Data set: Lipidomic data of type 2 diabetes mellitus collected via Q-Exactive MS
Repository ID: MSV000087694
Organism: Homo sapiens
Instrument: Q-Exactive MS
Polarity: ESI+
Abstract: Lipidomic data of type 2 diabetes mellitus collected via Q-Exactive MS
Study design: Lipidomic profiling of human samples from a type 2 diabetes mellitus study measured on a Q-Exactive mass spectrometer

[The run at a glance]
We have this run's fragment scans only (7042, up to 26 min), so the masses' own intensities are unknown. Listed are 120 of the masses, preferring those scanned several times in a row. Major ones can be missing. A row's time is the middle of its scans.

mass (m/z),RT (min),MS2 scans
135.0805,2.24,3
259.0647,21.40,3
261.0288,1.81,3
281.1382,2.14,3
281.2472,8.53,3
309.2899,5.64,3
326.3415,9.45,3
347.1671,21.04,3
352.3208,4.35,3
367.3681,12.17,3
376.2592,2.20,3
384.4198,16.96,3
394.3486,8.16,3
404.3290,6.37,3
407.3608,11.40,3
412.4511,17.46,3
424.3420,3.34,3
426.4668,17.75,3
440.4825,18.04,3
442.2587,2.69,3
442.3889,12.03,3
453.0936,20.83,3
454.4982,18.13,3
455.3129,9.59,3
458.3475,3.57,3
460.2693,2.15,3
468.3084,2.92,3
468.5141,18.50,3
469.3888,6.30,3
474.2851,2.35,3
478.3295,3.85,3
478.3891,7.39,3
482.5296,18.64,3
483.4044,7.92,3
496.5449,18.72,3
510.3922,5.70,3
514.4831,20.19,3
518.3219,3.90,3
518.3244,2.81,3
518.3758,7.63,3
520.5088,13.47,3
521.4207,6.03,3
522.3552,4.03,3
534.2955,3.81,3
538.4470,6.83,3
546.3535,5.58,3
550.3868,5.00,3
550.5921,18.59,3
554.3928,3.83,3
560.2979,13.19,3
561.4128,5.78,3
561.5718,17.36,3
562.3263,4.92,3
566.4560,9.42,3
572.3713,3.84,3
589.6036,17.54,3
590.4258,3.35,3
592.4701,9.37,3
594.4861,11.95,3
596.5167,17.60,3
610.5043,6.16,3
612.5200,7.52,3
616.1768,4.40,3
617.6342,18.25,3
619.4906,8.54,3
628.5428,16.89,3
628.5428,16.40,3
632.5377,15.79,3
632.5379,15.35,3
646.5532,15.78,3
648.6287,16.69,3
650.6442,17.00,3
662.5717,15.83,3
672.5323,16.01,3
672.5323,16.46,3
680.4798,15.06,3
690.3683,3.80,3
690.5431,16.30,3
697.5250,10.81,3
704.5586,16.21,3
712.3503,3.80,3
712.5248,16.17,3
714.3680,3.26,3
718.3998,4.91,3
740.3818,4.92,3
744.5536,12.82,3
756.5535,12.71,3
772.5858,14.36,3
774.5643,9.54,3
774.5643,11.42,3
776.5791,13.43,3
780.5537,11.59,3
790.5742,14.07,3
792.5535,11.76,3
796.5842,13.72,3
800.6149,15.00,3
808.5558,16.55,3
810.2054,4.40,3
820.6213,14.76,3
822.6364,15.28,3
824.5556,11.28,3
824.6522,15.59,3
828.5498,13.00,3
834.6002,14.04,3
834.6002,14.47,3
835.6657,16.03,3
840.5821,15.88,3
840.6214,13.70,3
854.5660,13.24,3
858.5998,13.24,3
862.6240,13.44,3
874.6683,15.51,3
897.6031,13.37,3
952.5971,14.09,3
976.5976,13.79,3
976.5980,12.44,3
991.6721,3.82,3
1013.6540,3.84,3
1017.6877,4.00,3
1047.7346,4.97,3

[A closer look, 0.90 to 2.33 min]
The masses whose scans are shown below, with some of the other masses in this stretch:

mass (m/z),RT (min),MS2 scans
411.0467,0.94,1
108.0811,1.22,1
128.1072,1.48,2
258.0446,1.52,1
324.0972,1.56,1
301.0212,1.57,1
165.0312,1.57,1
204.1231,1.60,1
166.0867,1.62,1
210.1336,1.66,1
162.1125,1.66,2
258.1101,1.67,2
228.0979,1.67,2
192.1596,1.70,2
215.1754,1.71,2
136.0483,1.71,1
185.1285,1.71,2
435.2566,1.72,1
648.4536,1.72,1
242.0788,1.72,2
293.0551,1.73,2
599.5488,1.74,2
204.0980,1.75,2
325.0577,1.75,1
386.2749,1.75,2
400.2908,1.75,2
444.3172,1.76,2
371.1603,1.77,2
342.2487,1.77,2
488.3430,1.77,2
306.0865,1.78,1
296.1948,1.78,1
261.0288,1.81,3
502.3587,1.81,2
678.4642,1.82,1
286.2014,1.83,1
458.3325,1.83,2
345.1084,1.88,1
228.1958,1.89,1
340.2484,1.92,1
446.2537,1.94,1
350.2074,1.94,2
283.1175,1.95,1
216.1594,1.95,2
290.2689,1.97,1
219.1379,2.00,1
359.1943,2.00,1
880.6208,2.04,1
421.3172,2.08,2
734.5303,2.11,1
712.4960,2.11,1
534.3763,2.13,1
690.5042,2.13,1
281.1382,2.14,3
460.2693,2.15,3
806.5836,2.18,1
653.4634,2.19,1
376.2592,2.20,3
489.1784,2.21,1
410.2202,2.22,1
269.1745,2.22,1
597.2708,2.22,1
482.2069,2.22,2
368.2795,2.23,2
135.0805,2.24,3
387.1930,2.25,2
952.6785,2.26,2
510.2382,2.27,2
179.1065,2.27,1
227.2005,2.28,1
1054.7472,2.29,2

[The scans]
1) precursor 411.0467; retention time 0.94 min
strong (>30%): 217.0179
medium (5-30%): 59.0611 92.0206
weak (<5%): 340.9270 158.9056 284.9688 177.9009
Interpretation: Tentative formulas, best first: C11H17N4O9P2+, score 0.15.

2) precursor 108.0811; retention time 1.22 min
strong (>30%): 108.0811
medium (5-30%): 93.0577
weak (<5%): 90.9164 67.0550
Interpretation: C7H10N+; most likely C7H9N as [M+H]+. No structure assigned. Confidence 0.86.
Chance of each structure for C7H9N [M+H]+:
- N-Methylaniline, CNc1ccccc1, p=11%
- o-Toluidine, Cc1ccccc1N, p=5%
- 4-Methylaniline, Cc1ccc(N)cc1, p=5%
- 2,4-Lutidine, Cc1ccnc(C)c1, p=3%
- other, p=76%
Peak formulas, by exact mass:
- 108.0811 = C7H10N+ precursor
- 93.0577 = C6H7N+•
- 67.0550 = C5H7+ (loss of C2H3N)

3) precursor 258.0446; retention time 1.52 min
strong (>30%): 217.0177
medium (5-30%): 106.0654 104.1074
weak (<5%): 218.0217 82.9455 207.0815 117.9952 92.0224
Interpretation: Fragments with one fitting formula: 106.0654 C7H8N+.

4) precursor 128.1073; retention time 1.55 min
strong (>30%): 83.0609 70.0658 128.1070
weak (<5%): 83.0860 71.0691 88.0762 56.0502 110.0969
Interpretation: Composition C7H14NO+; not identified further. Some main peaks are unassigned, so the spectrum may be mixed.

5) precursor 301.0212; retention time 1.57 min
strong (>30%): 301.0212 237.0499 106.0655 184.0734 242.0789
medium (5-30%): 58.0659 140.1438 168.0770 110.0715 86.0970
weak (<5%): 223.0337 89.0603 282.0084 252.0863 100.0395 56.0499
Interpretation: Fragments with one fitting formula: 106.0655 C7H8N+, 89.0603 C4H9O2+, 86.0970 C5H12N+.

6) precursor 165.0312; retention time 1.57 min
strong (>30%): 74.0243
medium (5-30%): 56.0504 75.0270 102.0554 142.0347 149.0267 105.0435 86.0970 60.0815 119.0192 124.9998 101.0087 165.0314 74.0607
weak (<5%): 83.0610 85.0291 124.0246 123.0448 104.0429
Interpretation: Fragments with one fitting formula: 102.0554 C4H8NO2+.

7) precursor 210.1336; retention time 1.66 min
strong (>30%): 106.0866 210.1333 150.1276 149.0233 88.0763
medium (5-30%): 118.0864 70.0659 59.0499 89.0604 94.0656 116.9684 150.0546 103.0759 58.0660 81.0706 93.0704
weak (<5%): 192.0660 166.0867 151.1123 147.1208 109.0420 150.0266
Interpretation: [M+H]+ of C8H19NO5; best candidate, uncertain: bis-tris, OCCN(CCO)C(CO)(CO)CO. Confidence 0.54.
Chance of each structure for C8H19NO5 [M+H]+:
- bis-tris, OCCN(CCO)C(CO)(CO)CO, p=54%
- other, p=46%
Peak formulas, by exact mass:
- 210.1333 = C8H20NO5+ precursor
- 118.0864 = C5H12NO2+ (loss of C3H8O3)
- 106.0866 = C4H12NO2+ (loss of C4H8O3)
- 103.0759 = C5H11O2+ (loss of C3H9NO3)
- 94.0656 = C6H8N+
- 93.0704 = C7H9+
- 89.0604 = C4H9O2+ (loss of C4H11NO3)
- 88.0763 = C4H10NO+ (loss of C4H10O4)
- 81.0706 = C6H9+
- 70.0659 = C4H8N+
- 59.0499 = C3H7O+ (loss of C5H13NO4)
- 58.0660 = C3H8N+ (loss of C5H12O5)

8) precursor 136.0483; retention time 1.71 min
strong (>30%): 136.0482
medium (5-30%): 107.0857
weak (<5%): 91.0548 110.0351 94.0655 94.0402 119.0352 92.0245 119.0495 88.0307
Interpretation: Ion formula probably C4H7N3NaO+. A better scan would help confirm this.

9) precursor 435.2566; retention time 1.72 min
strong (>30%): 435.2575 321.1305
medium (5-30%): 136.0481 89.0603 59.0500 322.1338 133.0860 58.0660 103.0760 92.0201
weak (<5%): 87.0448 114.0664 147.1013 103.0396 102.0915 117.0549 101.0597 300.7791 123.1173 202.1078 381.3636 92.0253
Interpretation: Ion formula probably C19H40NaO9+. Another ion of the same compound would help confirm this.

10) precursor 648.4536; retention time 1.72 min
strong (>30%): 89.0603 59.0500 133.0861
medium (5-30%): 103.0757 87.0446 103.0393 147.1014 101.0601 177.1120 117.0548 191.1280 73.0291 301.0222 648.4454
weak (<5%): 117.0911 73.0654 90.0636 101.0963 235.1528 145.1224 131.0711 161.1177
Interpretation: C30H66NO13+; most likely C30H62O13 as [M+NH4]+. No structure assigned. Confidence 0.85. Class: Organooxygen compounds.
Peak formulas, by exact mass:
- 191.1280 = C9H19O4+
- 177.1120 = C8H17O4+
- 147.1014 = C7H15O3+
- 133.0861 = C6H13O3+
- 117.0548 = C5H9O3+
- 103.0757 = C5H11O2+
- 103.0393 = C4H7O3+
- 101.0601 = C5H9O2+
- 89.0603 = C4H9O2+
- 87.0446 = C4H7O2+
- 73.0291 = C3H5O2+
- 59.0500 = C3H7O+

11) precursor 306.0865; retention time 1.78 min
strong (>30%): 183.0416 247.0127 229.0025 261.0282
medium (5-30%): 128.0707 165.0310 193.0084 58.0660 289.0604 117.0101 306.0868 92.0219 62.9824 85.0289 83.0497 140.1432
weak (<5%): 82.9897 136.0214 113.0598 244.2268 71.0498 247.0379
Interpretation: Losses from the precursor: NH3 to 289.0604, C3H9N to 247.0127. Fragments with one fitting formula: 128.0707 C6H10NO2+, 85.0289 C4H5O2+, 83.0497 C5H7O+.

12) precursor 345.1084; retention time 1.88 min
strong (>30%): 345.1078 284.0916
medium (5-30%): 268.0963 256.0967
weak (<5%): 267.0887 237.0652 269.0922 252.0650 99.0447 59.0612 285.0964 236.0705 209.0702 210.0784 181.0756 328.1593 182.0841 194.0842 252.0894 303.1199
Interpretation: [M+H]+ of C17H16N2O6; best candidate, uncertain: Dehydronifedipine, COC(=O)c1c(C)nc(C)c(C(=O)OC)c1-c1ccccc1[N+](=O)[O-]. Confidence 0.52. Class: Benzene and substituted derivatives.
Chance of each structure for C17H16N2O6 [M+H]+:
- Dehydronifedipine, COC(=O)c1c(C)nc(C)c(C(=O)OC)c1-c1ccccc1[N+](=O)[O-], p=52%
- COC(=O)c1c(C)nc(C)c(C(=O)OC)c1-c1cccc([N+](=O)[O-])c1, p=7%
- other, p=41%
Peak formulas, by exact mass:
- 345.1078 = C17H17N2O6+ precursor
- 284.0916 = C16H14NO4+ (loss of CH3NO2)
- 269.0922 = C15H13N2O3+ (loss of C2H4O3)
- 256.0967 = C15H14NO3+ (loss of C2H3NO3)
- 99.0447 = C5H7O2+
- 59.0612 = C2H7N2+

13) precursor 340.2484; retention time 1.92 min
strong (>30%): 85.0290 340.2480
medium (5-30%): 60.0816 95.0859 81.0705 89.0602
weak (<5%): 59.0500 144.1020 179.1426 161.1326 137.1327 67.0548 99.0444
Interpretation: Probably CAR 12:2, C19H33NO4, as [M+H]+. Confidence 0.80.
Peak formulas, by exact mass:
- 340.2480 = C19H34NO4+ precursor
- 144.1020 = C7H14NO2+ (loss of C12H20O2)
- 95.0859 = C7H11+
- 85.0290 = C4H5O2+
- 81.0705 = C6H9+
- 60.0816 = C3H10N+
- 59.0500 = C3H7O+

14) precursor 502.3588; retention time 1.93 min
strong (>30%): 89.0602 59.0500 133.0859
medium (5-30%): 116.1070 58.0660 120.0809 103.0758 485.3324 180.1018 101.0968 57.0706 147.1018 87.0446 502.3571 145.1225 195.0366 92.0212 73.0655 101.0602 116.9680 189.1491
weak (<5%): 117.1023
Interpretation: Composition C23H52NO10+; not identified further. A better scan would help confirm this. Confidence 0.97.
Peak formulas, by exact mass:
- 502.3571 = C23H52NO10+ precursor
- 485.3324 = C23H49O10+ (loss of NH3)
- 189.1491 = C10H21O3+
- 180.1018 = C10H14NO2+
- 147.1018 = C7H15O3+
- 145.1225 = C8H17O2+
- 133.0859 = C6H13O3+
- 103.0758 = C5H11O2+
- 101.0968 = C6H13O+
- 101.0602 = C5H9O2+
- 89.0602 = C4H9O2+
- 87.0446 = C4H7O2+
- 73.0655 = C4H9O+
- 59.0500 = C3H7O+
- 57.0706 = C4H9+

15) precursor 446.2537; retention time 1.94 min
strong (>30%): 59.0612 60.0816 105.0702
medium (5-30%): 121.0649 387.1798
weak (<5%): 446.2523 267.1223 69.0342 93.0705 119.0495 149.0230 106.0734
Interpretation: Fragments with one fitting formula: 121.0649 C8H9O+, 105.0702 C8H9+.

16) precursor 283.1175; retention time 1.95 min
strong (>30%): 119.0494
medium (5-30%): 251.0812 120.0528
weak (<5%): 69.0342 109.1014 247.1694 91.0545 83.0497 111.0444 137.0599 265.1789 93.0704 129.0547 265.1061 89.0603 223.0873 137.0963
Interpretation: Ion formula probably C14H19O6+. The call may need more than this one scan. Confidence 0.77.
Peak formulas, by exact mass:
- 119.0494 = C8H7O+ (loss of C6H12O5)
- 109.1014 = C8H13+ (loss of C6H6O6)
- 69.0342 = C4H5O+

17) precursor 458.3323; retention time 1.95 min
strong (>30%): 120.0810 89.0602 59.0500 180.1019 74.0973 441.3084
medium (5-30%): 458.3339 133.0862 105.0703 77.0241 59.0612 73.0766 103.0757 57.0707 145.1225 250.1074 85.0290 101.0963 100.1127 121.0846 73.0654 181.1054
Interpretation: Composition C21H48NO9+; not identified further. A better scan would help confirm this. Confidence 0.95.
Peak formulas, by exact mass:
- 458.3339 = C21H48NO9+ precursor
- 441.3084 = C21H45O9+ (loss of NH3)
- 180.1019 = C10H14NO2+
- 145.1225 = C8H17O2+
- 133.0862 = C6H13O3+
- 105.0703 = C8H9+
- 103.0757 = C5H11O2+
- 101.0963 = C6H13O+
- 89.0602 = C4H9O2+
- 85.0290 = C4H5O2+
- 77.0241 = C2H5O3+
- 73.0654 = C4H9O+
- 59.0500 = C3H7O+
- 57.0707 = C4H9+

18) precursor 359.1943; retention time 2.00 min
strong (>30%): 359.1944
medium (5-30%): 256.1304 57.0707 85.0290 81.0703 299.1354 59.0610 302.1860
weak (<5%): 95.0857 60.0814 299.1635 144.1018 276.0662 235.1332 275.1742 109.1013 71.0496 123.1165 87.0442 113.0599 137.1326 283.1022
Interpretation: Fragments with one fitting formula: 137.1326 C10H17+, 113.0599 C6H9O2+, 109.1013 C8H13+, 95.0857 C7H11+, 87.0442 C4H7O2+, 85.0290 C4H5O2+, 81.0703 C6H9+, 71.0496 C4H7O+, 60.0814 C3H10N+, 59.0610 C2H7N2+.

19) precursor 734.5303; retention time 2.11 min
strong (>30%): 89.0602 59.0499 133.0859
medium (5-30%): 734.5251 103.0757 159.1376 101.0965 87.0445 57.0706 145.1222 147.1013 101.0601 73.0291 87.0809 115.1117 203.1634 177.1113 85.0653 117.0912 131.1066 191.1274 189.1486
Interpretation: Fragments with one fitting formula: 133.0859 C6H13O3+, 131.1066 C7H15O2+, 117.0912 C6H13O2+, 115.1117 C7H15O+, 103.0757 C5H11O2+, 101.0965 C6H13O+, 101.0601 C5H9O2+, 89.0602 C4H9O2+, 87.0809 C5H11O+, 87.0445 C4H7O2+, 85.0653 C5H9O+, 73.0291 C3H5O2+.

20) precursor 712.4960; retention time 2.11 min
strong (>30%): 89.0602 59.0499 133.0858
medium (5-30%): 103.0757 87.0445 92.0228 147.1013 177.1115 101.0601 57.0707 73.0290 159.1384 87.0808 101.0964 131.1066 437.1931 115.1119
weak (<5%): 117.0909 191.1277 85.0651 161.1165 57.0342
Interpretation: Fragments with one fitting formula: 159.1384 C9H19O2+, 133.0858 C6H13O3+, 131.1066 C7H15O2+, 115.1119 C7H15O+, 103.0757 C5H11O2+, 101.0964 C6H13O+, 101.0601 C5H9O2+, 89.0602 C4H9O2+, 87.0808 C5H11O+, 87.0445 C4H7O2+, 73.0290 C3H5O2+.

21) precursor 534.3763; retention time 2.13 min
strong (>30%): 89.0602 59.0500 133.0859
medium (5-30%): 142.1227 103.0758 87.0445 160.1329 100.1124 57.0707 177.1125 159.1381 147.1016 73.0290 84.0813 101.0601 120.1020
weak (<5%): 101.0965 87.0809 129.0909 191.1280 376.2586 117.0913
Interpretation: Fragments with one fitting formula: 159.1381 C9H19O2+, 147.1016 C7H15O3+, 142.1227 C8H16NO+, 133.0859 C6H13O3+, 120.1020 C5H14NO2+, 103.0758 C5H11O2+, 101.0601 C5H9O2+, 100.1124 C6H14N+, 89.0602 C4H9O2+, 87.0445 C4H7O2+, 84.0813 C5H10N+, 73.0290 C3H5O2+.

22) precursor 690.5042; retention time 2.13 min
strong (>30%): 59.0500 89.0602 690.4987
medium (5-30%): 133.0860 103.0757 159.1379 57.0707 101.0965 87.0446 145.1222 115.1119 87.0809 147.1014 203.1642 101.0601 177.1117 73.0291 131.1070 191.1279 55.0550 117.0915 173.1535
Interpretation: Fragments with one fitting formula: 133.0860 C6H13O3+, 131.1070 C7H15O2+, 117.0915 C6H13O2+, 115.1119 C7H15O+, 103.0757 C5H11O2+, 101.0965 C6H13O+, 101.0601 C5H9O2+, 89.0602 C4H9O2+, 87.0809 C5H11O+, 87.0446 C4H7O2+, 73.0291 C3H5O2+.

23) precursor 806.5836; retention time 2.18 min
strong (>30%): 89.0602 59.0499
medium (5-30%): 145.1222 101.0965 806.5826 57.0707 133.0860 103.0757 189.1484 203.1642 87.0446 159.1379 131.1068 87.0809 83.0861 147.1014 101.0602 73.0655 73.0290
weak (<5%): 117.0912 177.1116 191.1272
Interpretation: C39H84NO15+; most likely C39H80O15 as [M+NH4]+. No structure assigned. Confidence 0.78.
Peak formulas, by exact mass:
- 806.5826 = C39H84NO15+ precursor
- 203.1642 = C11H23O3+
- 189.1484 = C10H21O3+
- 159.1379 = C9H19O2+
- 147.1014 = C7H15O3+
- 145.1222 = C8H17O2+
- 133.0860 = C6H13O3+
- 131.1068 = C7H15O2+
- 117.0912 = C6H13O2+
- 103.0757 = C5H11O2+
- 101.0965 = C6H13O+
- 101.0602 = C5H9O2+
- 89.0602 = C4H9O2+
- 87.0809 = C5H11O+
- 87.0446 = C4H7O2+
- 83.0861 = C6H11+
- 73.0655 = C4H9O+
- 73.0290 = C3H5O2+
- 59.0499 = C3H7O+
- 57.0707 = C4H9+

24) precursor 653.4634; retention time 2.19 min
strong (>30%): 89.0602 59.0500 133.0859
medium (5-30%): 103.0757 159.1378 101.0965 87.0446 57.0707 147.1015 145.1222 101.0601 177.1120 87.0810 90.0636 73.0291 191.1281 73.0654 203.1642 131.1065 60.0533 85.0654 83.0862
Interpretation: Fragments with one fitting formula: 147.1015 C7H15O3+, 133.0859 C6H13O3+, 103.0757 C5H11O2+, 101.0965 C6H13O+, 101.0601 C5H9O2+, 89.0602 C4H9O2+, 87.0810 C5H11O+, 87.0446 C4H7O2+, 85.0654 C5H9O+, 83.0862 C6H11+, 73.0654 C4H9O+, 73.0291 C3H5O2+.

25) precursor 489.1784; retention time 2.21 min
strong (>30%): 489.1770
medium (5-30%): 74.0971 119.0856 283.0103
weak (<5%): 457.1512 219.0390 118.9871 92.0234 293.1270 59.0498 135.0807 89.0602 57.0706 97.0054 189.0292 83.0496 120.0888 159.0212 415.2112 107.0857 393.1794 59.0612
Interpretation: Fragments with one fitting formula: 135.0807 C9H11O+, 119.0856 C9H11+, 89.0602 C4H9O2+, 83.0496 C5H7O+, 74.0971 C4H12N+, 57.0706 C4H9+.

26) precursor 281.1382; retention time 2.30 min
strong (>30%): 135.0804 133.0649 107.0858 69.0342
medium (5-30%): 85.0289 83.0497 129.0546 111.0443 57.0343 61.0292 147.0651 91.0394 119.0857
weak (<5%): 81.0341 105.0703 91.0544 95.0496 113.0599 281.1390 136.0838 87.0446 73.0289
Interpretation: Composition C15H21O5+; not identified further. Confidence 0.99.
Peak formulas, by exact mass:
- 281.1390 = C15H21O5+ precursor
- 147.0651 = C6H11O4+ (loss of C9H10O)
- 135.0804 = C9H11O+ (loss of C6H10O4)
- 133.0649 = C9H9O+ (loss of C6H12O4)
- 129.0546 = C6H9O3+ (loss of C9H12O2)
- 119.0857 = C9H11+ (loss of C6H10O5)
- 111.0443 = C6H7O2+ (loss of C9H14O3)
- 107.0858 = C8H11+ (loss of C7H10O5)
- 91.0394 = C3H7O3+ (loss of C12H14O2)
- 85.0289 = C4H5O2+ (loss of C11H16O3)
- 83.0497 = C5H7O+ (loss of C10H14O4)
- 69.0342 = C4H5O+
- 61.0292 = C2H5O2+
- 57.0343 = C3H5O+

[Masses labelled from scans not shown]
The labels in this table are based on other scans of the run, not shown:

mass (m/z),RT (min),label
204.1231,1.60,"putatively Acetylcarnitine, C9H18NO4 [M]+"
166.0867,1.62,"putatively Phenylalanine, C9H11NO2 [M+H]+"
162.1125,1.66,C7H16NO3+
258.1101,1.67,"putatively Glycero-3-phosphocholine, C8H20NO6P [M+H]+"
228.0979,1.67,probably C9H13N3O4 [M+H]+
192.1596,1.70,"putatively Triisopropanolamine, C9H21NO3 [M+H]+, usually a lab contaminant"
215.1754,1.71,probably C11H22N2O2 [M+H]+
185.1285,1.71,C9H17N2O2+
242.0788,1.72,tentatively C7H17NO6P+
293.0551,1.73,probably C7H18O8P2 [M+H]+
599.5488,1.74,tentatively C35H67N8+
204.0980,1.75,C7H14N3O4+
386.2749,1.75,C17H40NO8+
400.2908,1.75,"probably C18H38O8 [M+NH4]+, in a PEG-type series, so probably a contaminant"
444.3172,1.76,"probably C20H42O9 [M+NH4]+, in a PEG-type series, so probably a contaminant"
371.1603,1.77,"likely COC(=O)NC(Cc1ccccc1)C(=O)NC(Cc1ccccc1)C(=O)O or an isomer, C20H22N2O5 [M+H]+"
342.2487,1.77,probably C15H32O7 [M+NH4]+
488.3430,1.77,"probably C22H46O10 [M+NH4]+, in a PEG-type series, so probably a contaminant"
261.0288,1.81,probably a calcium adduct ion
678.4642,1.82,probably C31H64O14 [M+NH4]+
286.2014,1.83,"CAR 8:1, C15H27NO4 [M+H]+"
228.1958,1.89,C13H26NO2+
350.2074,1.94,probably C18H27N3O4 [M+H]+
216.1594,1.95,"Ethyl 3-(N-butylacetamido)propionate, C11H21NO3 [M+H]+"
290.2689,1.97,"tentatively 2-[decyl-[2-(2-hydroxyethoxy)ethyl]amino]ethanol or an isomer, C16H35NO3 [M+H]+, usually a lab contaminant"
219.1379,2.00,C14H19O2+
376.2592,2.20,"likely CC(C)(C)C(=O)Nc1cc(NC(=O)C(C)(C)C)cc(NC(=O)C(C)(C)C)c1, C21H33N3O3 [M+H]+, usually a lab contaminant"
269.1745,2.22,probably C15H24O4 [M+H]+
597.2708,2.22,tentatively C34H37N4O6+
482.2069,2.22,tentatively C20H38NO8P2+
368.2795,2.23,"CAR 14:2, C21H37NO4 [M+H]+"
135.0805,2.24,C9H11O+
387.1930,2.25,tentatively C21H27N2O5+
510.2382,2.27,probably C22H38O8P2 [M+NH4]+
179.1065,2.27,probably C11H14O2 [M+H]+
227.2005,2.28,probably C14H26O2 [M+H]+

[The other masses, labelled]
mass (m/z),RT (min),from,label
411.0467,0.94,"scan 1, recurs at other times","unknown (perhaps background, or a peak's tail)"
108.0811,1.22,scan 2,probably C7H9N [M+H]+
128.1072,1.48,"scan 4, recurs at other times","probably C7H14NO+ (the spectrum may be mixed) (perhaps background, or a peak's tail)"
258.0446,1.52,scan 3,unknown
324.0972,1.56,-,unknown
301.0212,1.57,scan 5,unknown
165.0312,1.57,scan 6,unknown
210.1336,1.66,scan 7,"tentatively bis-tris, C8H19NO5 [M+H]+, usually a lab contaminant"
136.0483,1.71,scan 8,tentatively C4H7N3NaO+
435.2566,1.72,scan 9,tentatively C19H40NaO9+
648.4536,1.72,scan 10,probably C30H62O13 [M+NH4]+
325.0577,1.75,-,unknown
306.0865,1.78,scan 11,unknown
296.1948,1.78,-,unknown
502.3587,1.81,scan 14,probably C23H52NO10+
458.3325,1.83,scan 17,probably C21H48NO9+
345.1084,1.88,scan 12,"tentatively Dehydronifedipine, C17H16N2O6 [M+H]+"
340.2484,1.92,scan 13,"likely CAR 12:2, C19H33NO4 [M+H]+"
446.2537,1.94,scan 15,unknown
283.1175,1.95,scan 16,tentatively C14H19O6+
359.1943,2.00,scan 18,unknown
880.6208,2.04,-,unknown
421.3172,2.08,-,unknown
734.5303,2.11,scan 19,unknown
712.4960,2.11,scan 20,unknown
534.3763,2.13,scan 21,unknown
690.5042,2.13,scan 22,unknown
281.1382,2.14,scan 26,C15H21O5+
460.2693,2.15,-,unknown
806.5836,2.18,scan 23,probably C39H80O15 [M+NH4]+
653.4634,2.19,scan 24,unknown
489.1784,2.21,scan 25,unknown
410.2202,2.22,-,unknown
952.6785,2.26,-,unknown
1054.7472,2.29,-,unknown